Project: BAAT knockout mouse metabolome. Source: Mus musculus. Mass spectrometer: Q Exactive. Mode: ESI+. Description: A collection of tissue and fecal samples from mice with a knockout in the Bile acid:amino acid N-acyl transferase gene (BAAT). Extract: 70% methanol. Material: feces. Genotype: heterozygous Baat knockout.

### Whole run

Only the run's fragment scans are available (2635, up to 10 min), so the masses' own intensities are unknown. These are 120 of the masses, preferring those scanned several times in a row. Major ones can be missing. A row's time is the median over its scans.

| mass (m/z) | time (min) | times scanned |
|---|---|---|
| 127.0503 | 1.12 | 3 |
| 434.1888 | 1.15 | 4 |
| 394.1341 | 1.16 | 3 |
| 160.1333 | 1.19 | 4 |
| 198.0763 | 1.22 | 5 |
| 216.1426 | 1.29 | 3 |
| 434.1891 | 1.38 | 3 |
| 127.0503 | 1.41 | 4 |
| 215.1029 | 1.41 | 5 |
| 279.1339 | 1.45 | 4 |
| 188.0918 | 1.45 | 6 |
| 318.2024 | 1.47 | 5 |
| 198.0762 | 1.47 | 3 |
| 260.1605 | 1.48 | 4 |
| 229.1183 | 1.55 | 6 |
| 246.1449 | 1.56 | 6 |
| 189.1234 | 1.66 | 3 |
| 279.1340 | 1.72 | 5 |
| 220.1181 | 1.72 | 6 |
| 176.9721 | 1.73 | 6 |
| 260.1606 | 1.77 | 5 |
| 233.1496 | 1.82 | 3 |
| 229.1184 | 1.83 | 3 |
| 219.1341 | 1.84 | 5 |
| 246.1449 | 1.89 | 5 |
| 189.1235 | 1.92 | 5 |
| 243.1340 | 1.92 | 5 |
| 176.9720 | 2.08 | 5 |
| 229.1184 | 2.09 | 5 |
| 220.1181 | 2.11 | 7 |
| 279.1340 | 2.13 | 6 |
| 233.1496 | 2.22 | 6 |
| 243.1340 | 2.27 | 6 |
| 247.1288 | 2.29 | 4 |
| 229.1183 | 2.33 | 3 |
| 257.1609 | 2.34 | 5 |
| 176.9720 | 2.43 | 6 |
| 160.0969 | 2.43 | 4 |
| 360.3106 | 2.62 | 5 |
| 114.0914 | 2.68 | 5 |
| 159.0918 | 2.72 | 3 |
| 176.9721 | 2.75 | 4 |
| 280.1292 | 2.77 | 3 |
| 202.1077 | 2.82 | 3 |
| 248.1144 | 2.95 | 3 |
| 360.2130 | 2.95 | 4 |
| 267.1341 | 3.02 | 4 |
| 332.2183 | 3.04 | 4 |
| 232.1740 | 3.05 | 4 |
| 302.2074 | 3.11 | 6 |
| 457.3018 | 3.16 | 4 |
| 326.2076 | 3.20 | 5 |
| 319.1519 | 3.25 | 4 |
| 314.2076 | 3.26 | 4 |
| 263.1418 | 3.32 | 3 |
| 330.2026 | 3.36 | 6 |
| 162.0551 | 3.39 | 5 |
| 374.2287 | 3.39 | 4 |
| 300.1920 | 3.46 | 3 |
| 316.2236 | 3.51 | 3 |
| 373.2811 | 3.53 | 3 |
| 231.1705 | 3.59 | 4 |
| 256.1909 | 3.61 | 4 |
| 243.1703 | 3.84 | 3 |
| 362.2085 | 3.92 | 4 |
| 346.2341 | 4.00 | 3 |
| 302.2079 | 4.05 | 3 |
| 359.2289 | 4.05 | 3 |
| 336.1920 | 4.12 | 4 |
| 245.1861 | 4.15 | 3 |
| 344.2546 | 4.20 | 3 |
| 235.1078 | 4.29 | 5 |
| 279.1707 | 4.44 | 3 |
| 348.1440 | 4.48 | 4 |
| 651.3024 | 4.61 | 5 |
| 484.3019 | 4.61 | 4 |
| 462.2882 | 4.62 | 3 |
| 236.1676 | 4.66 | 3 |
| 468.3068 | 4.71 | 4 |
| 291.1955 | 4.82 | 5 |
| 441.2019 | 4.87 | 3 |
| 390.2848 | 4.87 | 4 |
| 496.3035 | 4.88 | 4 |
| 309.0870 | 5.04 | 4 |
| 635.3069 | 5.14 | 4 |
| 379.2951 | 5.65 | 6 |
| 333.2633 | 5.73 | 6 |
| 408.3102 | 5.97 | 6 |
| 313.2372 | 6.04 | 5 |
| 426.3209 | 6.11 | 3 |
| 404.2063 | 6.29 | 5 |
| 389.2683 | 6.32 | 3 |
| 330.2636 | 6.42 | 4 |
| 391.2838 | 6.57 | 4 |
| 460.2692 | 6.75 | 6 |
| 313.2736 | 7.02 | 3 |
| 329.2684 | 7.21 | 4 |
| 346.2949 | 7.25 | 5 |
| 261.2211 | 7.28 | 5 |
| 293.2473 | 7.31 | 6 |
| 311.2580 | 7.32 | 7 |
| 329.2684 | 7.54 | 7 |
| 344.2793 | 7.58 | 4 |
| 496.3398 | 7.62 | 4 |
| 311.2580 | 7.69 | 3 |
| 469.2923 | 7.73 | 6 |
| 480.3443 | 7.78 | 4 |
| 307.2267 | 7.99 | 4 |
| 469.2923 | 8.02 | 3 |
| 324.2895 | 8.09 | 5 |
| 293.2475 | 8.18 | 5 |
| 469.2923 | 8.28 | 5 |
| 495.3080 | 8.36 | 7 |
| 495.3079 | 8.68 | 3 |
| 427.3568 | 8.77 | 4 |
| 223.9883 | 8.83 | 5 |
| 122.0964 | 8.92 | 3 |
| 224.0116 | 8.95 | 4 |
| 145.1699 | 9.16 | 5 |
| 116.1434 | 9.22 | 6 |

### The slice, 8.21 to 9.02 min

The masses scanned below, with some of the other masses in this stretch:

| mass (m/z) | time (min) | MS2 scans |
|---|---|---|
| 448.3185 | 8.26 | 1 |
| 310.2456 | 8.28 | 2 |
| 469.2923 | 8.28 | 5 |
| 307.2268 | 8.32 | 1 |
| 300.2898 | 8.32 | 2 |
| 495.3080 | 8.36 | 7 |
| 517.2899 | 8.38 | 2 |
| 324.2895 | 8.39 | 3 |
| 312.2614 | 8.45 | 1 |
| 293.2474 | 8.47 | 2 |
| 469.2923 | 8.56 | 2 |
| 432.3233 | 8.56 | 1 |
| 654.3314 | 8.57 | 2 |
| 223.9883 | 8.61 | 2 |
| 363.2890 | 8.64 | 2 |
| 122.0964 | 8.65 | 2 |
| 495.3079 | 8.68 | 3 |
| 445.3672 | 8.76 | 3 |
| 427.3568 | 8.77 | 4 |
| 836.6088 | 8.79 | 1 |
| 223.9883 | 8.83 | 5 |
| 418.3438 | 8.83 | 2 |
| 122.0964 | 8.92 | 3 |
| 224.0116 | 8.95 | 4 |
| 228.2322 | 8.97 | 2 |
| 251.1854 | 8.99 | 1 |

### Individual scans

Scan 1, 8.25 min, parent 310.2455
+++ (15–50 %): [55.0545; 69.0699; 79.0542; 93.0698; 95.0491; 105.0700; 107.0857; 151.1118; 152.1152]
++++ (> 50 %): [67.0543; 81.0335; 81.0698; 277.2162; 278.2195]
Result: The ion is C19H33O3+. The selected precursor is its M+1 isotope peak. Confidence 0.96.

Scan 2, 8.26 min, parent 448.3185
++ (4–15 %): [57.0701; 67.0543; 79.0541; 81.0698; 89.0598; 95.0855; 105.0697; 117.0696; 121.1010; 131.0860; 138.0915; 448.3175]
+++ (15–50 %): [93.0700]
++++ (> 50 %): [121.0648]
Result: C28H43NNaO2+; most likely C28H43NO2 as [M+Na]+. No structure assigned. Confidence 0.79.
Peak formulas, by exact mass: 448.3175 = C28H43NNaO2+ (precursor); 138.0915 = C8H12NO+; 131.0860 = C10H11+; 121.1010 = C9H13+; 121.0648 = C8H9O+; 117.0696 = C9H9+; 105.0697 = C8H9+; 95.0855 = C7H11+; 93.0700 = C7H9+; 81.0698 = C6H9+; 79.0541 = C6H7+; 67.0543 = C5H7+; 57.0701 = C4H9+

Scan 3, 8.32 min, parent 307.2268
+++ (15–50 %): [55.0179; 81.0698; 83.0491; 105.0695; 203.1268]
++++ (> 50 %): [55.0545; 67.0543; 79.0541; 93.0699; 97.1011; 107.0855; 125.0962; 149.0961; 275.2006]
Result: A weak lead: FA 18:4;O methyl ester, C19H30O3, [M+H]+. Confidence 0.51.
Peak formulas, by exact mass: 275.2006 = C18H27O2+ (CH4O lost); 149.0961 = C10H13O+; 125.0962 = C8H13O+; 107.0855 = C8H11+; 105.0695 = C8H9+; 97.1011 = C7H13+; 93.0699 = C7H9+; 83.0491 = C5H7O+; 81.0698 = C6H9+; 79.0541 = C6H7+; 67.0543 = C5H7+; 55.0545 = C4H7+; 55.0179 = C3H3O+

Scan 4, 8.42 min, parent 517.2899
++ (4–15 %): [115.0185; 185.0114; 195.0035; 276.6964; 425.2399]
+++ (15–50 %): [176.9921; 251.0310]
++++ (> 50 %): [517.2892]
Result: A weak lead: LPG O-18:2, C24H47O8P, [M+Na]+.

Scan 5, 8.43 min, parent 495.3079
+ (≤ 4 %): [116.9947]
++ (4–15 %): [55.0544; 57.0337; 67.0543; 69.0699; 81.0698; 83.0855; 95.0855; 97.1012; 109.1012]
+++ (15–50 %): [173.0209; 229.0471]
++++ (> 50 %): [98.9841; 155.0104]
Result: Appears at about the same time as scan 4, and together they fit one molecule, C24H47O8P, as [M+Na]+ there and [M+H]+ here. That would make the ion C24H48O8P+.
Peak formulas, by exact mass: 229.0471 = C6H14O7P+; 173.0209 = C3H10O6P+; 155.0104 = C3H8O5P+; 109.1012 = C8H13+; 98.9841 = H4O4P+; 97.1012 = C7H13+; 95.0855 = C7H11+; 83.0855 = C6H11+; 81.0698 = C6H9+; 69.0699 = C5H9+; 67.0543 = C5H7+; 57.0337 = C3H5O+; 55.0544 = C4H7+

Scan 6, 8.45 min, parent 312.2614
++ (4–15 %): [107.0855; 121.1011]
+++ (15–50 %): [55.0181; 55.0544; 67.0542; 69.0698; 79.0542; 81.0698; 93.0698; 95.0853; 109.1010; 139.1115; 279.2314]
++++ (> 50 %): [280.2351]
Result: Ion formula probably C19H35O3+. The selected precursor is its M+1 isotope peak. Confidence 0.89.

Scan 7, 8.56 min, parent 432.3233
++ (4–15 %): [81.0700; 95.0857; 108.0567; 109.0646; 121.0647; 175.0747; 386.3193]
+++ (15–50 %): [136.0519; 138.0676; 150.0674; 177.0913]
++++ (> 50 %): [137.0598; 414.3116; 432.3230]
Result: Mass differences fit H2O to 414.3116. Tentative formulas, best first: C23H47NO4P+ 0.51; C25H42N3O3+ 0.29. The first would be C23H46NO4P as [M+H]+. Under C23H47NO4P+: assigned ions: 414.3116 C23H45NO3P+, 121.0647 C8H9O+, 109.0646 C7H9O+, 95.0857 C7H11+, 81.0700 C6H9+.

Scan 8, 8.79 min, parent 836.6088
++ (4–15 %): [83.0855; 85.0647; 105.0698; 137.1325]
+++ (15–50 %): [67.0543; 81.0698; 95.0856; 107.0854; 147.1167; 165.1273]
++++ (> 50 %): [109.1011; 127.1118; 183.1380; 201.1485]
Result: C44H86NO13+; most likely C44H82O13 as [M+NH4]+. No structure assigned. Confidence 0.88.
Peak formulas, by exact mass: 201.1485 = C11H21O3+; 183.1380 = C11H19O2+; 165.1273 = C11H17O+; 147.1167 = C11H15+; 137.1325 = C10H17+; 127.1118 = C8H15O+; 109.1011 = C8H13+; 107.0854 = C8H11+; 105.0698 = C8H9+; 95.0856 = C7H11+; 85.0647 = C5H9O+; 83.0855 = C6H11+; 81.0698 = C6H9+; 67.0543 = C5H7+

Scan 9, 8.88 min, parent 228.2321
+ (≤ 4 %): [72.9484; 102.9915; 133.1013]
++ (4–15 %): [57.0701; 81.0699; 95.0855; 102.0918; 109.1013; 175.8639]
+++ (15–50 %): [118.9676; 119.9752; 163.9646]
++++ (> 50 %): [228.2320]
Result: Ion formula probably C14H30NO+. This scan alone may not settle the call.

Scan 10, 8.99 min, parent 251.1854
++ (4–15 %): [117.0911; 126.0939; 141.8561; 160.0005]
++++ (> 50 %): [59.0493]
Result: [M+H]+ of C12H26O5; best candidate, uncertain: Tetrapropylene glycol, CC(O)COC(C)COC(C)COC(C)CO. Confidence 0.66. Class: Organooxygen compounds.
Chance of each structure for C12H26O5 [M+H]+: Tetrapropylene glycol, CC(O)COC(C)COC(C)COC(C)CO: 66%; CC(O)COC(C)COCC(C)OCC(C)O: 5%; something else: 29%
Peak formulas, by exact mass: 117.0911 = C6H13O2+; 59.0493 = C3H7O+

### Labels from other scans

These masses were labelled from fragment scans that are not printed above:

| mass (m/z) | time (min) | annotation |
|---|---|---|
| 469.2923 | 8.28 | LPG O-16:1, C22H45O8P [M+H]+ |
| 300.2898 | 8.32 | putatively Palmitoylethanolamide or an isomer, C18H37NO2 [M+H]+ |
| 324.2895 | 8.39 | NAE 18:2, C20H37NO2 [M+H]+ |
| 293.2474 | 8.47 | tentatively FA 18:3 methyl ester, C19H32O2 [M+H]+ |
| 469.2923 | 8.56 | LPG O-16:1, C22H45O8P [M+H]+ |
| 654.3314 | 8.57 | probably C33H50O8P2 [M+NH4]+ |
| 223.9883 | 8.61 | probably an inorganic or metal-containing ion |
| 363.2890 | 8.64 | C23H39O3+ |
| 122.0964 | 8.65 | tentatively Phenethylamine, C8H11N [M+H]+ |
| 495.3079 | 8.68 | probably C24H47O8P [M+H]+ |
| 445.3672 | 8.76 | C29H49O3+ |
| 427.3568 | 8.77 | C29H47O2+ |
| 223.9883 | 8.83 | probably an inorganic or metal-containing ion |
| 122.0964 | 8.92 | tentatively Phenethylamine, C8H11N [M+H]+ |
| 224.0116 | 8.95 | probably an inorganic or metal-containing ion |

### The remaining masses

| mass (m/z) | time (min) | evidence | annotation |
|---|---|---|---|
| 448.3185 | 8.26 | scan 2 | probably C28H43NO2 [M+Na]+ |
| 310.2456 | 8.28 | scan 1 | perhaps an isotope peak of C19H33O3+ |
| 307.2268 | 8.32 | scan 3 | tentatively FA 18:4;O methyl ester, C19H30O3 [M+H]+ |
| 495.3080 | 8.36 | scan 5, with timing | probably [M+H]+ of the molecule that gives 517.2899 (tentatively LPG O-18:2) |
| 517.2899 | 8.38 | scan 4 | tentatively LPG O-18:2, C24H47O8P [M+Na]+ |
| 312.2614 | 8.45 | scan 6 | perhaps an isotope peak of C19H35O3+ |
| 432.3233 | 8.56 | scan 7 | unlabelled |
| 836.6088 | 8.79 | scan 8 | probably C44H82O13 [M+NH4]+ |
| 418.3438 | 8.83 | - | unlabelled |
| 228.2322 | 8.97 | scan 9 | tentatively C14H30NO+ |
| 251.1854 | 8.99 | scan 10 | tentatively Tetrapropylene glycol, C12H26O5 [M+H]+, usually a lab contaminant |

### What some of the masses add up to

- At 8.38 min, 2 masses probably come from one molecule, tentatively LPG O-18:2 (C24H47O8P): 517.2899 [M+Na]+ and 495.3080 [M+H]+.